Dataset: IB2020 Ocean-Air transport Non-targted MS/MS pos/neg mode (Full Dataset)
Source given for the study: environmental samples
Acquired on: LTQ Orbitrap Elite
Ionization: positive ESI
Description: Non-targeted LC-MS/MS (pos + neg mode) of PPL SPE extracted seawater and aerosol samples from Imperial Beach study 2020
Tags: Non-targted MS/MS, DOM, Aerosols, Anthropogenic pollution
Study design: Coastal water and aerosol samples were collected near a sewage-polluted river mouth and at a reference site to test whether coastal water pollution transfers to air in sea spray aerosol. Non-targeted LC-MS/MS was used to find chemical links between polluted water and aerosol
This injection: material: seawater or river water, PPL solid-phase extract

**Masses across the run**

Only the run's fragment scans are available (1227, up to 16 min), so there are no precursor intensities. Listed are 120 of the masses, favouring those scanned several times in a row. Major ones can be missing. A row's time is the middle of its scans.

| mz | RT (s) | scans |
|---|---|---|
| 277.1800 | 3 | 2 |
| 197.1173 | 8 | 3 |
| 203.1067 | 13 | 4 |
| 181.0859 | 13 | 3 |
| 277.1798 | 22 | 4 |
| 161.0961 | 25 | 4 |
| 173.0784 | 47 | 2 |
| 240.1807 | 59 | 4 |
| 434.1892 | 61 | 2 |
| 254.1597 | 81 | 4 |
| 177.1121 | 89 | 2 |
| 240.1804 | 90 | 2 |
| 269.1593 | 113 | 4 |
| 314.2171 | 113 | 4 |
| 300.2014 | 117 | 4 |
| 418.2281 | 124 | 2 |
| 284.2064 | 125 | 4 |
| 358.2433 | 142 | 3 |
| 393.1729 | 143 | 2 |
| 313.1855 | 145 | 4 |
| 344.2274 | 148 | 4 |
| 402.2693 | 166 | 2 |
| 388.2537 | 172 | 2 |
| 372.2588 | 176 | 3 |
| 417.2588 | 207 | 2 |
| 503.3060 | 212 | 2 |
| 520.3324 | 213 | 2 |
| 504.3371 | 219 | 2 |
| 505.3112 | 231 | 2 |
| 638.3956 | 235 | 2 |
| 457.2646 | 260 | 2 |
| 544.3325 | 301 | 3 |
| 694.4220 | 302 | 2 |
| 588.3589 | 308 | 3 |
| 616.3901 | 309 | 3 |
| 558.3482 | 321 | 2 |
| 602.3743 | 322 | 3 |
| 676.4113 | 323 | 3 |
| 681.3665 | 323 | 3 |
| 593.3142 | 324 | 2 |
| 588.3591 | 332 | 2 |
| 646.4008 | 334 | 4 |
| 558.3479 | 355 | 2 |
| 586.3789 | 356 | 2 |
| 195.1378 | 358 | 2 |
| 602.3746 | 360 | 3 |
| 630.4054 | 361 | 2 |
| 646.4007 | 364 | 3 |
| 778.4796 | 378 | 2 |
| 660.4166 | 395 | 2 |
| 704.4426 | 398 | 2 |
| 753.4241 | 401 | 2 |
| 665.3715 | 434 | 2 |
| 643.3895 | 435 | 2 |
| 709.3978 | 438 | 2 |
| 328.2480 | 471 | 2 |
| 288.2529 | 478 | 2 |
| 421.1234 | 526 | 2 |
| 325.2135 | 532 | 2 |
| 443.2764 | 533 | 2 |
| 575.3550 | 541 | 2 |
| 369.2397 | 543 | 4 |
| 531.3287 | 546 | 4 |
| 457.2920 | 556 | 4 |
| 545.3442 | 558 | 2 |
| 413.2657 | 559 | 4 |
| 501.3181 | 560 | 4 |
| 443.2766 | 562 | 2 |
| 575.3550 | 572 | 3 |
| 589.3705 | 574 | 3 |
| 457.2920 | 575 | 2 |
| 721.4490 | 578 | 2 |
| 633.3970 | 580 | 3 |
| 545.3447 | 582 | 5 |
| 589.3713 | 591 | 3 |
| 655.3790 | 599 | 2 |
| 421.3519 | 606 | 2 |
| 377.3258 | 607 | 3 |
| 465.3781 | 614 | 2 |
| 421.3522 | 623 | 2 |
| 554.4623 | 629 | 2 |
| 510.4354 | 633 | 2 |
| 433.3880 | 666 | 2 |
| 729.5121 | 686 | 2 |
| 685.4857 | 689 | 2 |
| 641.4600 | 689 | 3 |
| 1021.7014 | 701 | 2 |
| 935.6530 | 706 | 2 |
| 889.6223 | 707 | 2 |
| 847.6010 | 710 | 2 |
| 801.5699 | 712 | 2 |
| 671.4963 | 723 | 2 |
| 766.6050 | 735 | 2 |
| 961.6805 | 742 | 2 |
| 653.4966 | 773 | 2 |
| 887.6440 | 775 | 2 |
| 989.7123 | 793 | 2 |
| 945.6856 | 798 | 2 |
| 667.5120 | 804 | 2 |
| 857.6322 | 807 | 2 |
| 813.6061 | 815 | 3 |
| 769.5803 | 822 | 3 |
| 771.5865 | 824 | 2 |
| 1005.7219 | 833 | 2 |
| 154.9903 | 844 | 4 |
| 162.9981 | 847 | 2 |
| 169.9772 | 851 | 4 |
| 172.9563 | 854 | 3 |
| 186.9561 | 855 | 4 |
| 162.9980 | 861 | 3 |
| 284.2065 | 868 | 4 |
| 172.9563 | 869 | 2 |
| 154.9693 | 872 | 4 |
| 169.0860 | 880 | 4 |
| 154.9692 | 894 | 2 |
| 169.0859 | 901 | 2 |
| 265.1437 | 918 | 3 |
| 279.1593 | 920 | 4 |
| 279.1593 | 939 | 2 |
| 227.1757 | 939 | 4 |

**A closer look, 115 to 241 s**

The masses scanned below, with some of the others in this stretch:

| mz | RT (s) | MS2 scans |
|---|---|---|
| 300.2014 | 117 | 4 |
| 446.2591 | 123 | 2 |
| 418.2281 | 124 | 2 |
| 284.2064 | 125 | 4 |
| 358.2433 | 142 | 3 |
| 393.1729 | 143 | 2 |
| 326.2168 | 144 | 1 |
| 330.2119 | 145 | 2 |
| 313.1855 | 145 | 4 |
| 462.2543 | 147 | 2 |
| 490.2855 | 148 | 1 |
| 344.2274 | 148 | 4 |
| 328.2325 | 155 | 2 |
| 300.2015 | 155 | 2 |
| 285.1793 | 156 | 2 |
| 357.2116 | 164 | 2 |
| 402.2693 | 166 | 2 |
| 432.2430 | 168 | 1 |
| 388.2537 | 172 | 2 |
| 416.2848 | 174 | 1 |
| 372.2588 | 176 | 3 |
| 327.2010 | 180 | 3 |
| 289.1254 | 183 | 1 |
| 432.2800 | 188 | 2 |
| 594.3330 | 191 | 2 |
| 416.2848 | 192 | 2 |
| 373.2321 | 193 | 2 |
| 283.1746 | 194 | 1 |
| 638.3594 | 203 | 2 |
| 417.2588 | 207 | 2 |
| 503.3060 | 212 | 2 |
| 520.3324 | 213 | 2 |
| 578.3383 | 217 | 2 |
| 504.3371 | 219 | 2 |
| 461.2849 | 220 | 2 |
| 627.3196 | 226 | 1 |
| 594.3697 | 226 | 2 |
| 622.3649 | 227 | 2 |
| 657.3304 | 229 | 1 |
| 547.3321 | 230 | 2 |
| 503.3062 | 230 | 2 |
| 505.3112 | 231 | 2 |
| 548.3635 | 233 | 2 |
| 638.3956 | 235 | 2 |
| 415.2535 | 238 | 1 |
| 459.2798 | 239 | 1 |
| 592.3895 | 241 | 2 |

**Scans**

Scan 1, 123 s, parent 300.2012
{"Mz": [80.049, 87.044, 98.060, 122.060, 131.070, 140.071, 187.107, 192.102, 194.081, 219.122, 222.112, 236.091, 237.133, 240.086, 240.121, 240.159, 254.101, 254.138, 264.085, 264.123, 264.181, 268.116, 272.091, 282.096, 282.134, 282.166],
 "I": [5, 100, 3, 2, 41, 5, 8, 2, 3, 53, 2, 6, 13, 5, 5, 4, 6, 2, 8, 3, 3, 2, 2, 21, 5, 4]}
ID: Tentatively Hexaethylene glycol, OCCOCCOCCOCCOCCOCCO (C12H26O7, [M+NH4]+). A better scan would help confirm this.
Possible structures for C12H26O7 [M+NH4]+ (probability): Hexaethylene glycol, OCCOCCOCCOCCOCCOCCO 0.57; not listed 0.43

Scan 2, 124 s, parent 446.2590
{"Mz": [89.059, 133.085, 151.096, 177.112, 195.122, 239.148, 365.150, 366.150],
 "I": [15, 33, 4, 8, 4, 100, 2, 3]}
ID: Candidate ion formulas, none certain: C18H40NO11+ 0.64. Top candidate: [M+NH4]+ of C18H36O11. By mass alone: 89.059 C4H9O2+.

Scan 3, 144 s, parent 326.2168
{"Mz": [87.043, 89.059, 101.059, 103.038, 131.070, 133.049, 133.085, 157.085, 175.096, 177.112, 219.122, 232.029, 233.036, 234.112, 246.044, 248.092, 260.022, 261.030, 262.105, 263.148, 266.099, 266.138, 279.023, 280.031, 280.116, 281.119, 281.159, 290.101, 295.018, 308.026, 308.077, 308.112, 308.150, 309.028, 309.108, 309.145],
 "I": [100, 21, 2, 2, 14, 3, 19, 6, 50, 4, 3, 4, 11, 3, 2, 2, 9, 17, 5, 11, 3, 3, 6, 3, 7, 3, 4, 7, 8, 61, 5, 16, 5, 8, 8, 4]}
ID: Assigned ions: 175.096 C8H15O4+, 87.043 C4H7O2+. Ion C14H32NO7+, likely [M+NH4]+ of C14H28O7; structure open.
Possible structures for C14H28O7 [M+NH4]+ (probability): CCOCCOCCOCCOCCOCCOC(C)=O 0.11; C=COCCOCCOCCOCCOCCOCCO 0.05; not listed 0.84

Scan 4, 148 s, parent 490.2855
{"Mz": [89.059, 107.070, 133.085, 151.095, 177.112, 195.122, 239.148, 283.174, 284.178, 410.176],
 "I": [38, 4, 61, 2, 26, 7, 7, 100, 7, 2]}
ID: Best ion formula, uncertain: C20H44NO12+. This spectrum alone may not be enough to confirm it.

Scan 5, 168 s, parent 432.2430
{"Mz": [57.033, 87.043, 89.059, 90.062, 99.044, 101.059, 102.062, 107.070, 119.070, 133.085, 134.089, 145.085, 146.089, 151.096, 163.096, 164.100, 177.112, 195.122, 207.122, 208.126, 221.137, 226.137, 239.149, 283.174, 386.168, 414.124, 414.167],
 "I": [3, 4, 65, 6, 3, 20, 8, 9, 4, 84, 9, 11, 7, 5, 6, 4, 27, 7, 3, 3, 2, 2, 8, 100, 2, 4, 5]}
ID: Best ion formula, uncertain: C17H38NO11+.
Possible structures for C17H34O11 [M+NH4]+ (probability): OCCOCCOCCOCCOCCOCCOC1OCC(O)C(O)C1O (in silico) 0.09; O=C(O)OCCOCCOCCOCCOCCOCCOCCOCCO 0.08; OCCOCCOCCOCCOCCOCCOC1OC(CO)C(O)C1O (in silico) 0.04; not listed 0.79

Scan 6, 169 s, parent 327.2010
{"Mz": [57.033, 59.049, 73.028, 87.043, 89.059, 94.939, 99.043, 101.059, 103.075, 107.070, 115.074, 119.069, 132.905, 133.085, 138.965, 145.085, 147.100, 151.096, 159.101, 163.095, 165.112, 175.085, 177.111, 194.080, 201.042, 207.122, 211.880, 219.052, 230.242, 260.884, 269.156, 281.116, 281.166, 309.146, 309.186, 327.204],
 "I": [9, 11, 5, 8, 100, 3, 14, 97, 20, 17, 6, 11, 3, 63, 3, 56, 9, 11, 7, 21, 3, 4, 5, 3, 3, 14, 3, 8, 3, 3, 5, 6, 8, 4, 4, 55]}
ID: Candidate ion formulas, none certain: C14H31O8+ 0.89. Top candidate: [M+H]+ of C14H30O8. Under C14H31O8+: fragment formulas: 145.085 C7H13O3+, 101.059 C5H9O2+, 89.059 C4H9O2+.

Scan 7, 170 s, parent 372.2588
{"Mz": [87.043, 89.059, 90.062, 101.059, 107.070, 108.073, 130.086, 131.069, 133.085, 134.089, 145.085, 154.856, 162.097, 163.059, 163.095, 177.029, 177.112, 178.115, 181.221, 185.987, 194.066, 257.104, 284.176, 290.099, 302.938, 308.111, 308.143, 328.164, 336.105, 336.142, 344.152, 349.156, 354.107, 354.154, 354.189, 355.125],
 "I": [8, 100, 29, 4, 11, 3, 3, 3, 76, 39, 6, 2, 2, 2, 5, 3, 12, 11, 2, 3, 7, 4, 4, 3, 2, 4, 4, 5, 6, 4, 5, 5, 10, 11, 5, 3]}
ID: Ion C16H38NO8+, likely [M+NH4]+ of C16H34O8; structure open. A better scan would help confirm this.

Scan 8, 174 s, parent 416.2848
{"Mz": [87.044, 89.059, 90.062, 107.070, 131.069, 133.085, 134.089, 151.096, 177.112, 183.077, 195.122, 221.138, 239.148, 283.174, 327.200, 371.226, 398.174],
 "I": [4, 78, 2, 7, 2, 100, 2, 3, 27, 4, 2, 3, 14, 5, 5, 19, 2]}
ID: Ion C18H42NO9+, likely [M+NH4]+ of C18H38O9; structure open.
Possible structures for C18H38O9 [M+NH4]+ (probability): 3,6,9,12,15,18,21,24-octaoxahexacosan-1-ol, CCOCCOCCOCCOCCOCCOCCOCCOCCO 0.41; not listed 0.59

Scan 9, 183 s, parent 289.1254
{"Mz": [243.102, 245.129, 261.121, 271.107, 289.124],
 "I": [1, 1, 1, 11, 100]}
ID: The ion is C11H22NaO7+. This ion alone may not settle the call.

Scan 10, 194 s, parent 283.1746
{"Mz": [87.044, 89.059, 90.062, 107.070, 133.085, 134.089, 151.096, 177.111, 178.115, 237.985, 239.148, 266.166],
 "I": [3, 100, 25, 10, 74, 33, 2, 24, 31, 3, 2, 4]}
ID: Assigned product ions: 177.111 C8H17O4+, 107.070 C4H11O3+, 89.059 C4H9O2+. [M+H]+ of C12H26O7; a weak lead is Hexaethylene glycol, OCCOCCOCCOCCOCCOCCO or something close to it. Class: Organooxygen compounds.
Possible structures for C12H26O7 [M+H]+ (probability): Hexaethylene glycol, OCCOCCOCCOCCOCCOCCO 0.39; not listed 0.61

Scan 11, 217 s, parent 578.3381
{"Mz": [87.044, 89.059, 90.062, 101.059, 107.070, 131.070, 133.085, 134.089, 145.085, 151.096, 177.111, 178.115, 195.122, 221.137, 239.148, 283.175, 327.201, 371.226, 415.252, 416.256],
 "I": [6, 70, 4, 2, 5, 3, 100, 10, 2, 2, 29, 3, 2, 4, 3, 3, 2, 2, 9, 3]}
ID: Best ion formula, uncertain: C24H52NO14+.

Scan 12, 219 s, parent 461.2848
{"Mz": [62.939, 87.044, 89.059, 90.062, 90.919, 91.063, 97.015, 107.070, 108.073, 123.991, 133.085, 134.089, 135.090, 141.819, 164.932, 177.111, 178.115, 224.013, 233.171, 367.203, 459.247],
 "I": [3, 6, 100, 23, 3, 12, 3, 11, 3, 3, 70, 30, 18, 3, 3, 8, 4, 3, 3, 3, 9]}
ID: By mass alone: 107.070 C4H11O3+, 89.059 C4H9O2+, 87.044 C4H7O2+.

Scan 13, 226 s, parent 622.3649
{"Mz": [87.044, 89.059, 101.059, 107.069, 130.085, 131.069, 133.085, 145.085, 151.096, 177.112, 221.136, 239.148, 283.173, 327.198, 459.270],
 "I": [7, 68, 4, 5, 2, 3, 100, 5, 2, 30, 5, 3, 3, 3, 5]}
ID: Ion C26H56NO15+, likely [M+NH4]+ of C26H52O15; structure open.
Possible structures for C26H52O15 [M+NH4]+ (probability): CC1OC(OCCOCCOCCOCCOCCOCCOCCOCCOCCOCCO)C(O)C(O)C1O (in silico) 0.10; OCCOCCOCCOCCOCCOCCOCCOCCOCCOCCOC1CC(O)C(O)C(CO)O1 (in silico) 0.03; not listed 0.87

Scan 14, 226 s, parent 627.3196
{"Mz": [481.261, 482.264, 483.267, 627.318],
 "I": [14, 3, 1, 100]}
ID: Elutes with scan 13, and the two masses fit one molecule, C26H52O15, as [M+NH4]+ there and [M+Na]+ here. That would make the ion C26H52NaO15+.

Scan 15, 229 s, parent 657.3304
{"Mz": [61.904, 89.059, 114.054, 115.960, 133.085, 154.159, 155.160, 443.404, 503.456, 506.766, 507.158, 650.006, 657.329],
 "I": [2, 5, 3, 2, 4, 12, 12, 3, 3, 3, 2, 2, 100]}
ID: The ion is C27H54NaO16+. This ion alone may not settle the call.

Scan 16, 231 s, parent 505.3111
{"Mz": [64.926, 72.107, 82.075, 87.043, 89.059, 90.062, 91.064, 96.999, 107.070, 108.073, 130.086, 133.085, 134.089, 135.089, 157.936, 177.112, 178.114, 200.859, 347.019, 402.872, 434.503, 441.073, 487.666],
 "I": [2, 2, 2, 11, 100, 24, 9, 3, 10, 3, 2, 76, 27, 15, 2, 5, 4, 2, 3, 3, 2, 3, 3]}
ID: Likely undecaethylene glycol, OCCOCCOCCOCCOCCOCCOCCOCCOCCOCCOCCO (C22H46O12, [M+H]+). What was isolated is the M+2 isotope of that ion.

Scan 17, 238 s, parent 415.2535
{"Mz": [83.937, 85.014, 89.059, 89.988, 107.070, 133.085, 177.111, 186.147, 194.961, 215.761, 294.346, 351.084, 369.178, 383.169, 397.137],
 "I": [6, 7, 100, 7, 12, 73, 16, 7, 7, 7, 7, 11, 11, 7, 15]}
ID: Best ion formula, uncertain: C18H39O10+. This ion alone may not settle the call.

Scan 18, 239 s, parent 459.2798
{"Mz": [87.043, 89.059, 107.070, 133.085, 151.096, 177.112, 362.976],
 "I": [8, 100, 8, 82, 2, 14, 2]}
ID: Fragments: 177.112 C8H17O4+, 89.059 C4H9O2+. Likely decaethylene glycol, OCCOCCOCCOCCOCCOCCOCCOCCOCCOCCO (C20H42O11, [M+H]+).
Possible structures for C20H42O11 [M+H]+ (probability): decaethylene glycol, OCCOCCOCCOCCOCCOCCOCCOCCOCCOCCO 0.71; not listed 0.29

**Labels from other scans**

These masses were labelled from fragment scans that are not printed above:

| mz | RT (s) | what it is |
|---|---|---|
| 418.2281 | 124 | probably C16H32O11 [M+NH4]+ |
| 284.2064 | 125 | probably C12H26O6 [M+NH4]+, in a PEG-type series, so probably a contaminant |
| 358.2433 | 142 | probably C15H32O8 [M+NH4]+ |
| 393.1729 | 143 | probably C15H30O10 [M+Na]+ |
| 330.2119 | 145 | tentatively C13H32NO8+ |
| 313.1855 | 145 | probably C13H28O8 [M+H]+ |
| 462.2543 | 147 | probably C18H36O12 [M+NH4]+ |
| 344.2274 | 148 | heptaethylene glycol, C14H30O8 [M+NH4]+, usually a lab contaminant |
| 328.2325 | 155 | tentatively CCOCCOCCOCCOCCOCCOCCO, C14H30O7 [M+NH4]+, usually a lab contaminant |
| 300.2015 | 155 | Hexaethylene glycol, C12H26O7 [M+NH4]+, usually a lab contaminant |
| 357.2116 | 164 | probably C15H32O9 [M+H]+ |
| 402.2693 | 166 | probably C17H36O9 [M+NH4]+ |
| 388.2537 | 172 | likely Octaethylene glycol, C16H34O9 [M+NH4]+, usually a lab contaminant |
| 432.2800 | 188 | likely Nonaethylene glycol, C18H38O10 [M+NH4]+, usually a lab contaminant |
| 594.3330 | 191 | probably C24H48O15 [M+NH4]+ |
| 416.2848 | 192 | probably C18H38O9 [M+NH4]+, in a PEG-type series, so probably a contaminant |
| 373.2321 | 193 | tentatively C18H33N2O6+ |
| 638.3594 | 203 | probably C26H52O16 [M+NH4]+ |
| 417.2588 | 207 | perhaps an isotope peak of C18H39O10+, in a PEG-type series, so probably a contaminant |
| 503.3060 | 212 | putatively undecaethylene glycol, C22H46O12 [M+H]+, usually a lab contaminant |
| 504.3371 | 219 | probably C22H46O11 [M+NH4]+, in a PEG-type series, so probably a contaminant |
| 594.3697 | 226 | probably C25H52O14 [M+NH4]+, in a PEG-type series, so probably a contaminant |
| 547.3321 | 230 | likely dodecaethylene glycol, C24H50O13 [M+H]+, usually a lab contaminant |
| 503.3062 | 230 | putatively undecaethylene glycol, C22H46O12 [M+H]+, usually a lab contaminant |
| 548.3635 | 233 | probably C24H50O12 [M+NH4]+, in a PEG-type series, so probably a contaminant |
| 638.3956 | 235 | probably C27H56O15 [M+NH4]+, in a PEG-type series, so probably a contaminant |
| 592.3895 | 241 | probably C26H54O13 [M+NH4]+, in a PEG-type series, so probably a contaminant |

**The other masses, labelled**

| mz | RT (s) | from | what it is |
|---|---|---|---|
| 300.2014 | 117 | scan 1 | tentatively Hexaethylene glycol, C12H26O7 [M+NH4]+, usually a lab contaminant |
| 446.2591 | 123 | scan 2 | unknown |
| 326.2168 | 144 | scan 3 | probably C14H28O7 [M+NH4]+ |
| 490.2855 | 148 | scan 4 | tentatively C20H44NO12+ |
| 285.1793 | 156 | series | likely a PEG-type polymer or detergent, one of a series with steps of C2H4O |
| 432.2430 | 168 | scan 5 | tentatively C17H38NO11+ |
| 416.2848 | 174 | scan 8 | probably C18H38O9 [M+NH4]+, in a PEG-type series, so probably a contaminant |
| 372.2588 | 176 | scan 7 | probably C16H34O8 [M+NH4]+, in a PEG-type series, so probably a contaminant |
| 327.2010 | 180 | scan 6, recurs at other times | unknown (perhaps background, or a peak's tail) |
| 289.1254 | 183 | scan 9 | probably C11H22NaO7+ |
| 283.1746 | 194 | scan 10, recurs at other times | tentatively Hexaethylene glycol or an isomer, C12H26O7 [M+H]+, usually a lab contaminant (perhaps background, or a peak's tail) |
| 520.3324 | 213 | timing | probably [M+NH4]+ of the molecule that gives 503.3060 (putatively undecaethylene glycol), usually a lab contaminant |
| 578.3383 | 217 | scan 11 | tentatively C24H52NO14+ |
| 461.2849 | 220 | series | likely a PEG-type polymer or detergent, one of a series with steps of C2H4O |
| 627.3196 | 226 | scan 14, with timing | probably [M+Na]+ of the molecule that gives 622.3649 (C26H52O15) |
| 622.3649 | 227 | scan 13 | probably C26H52O15 [M+NH4]+ |
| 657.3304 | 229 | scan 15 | probably C27H54NaO16+ |
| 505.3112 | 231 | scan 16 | perhaps an isotope peak of C22H47O12+, in a PEG-type series, so probably a contaminant |
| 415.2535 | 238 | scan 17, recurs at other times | tentatively C18H39O10+ (perhaps background, or a peak's tail) |
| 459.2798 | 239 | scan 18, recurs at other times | likely decaethylene glycol, C20H42O11 [M+H]+, usually a lab contaminant (perhaps background, or a peak's tail) |

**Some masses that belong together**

- At 212 s, 2 masses probably come from one molecule, putatively undecaethylene glycol (C22H46O12), usually a lab contaminant: 503.3060 [M+H]+ and 520.3324 [M+NH4]+.
- At 227 s, 2 masses probably come from one molecule, C26H52O15: 622.3649 [M+NH4]+ and 627.3196 [M+Na]+.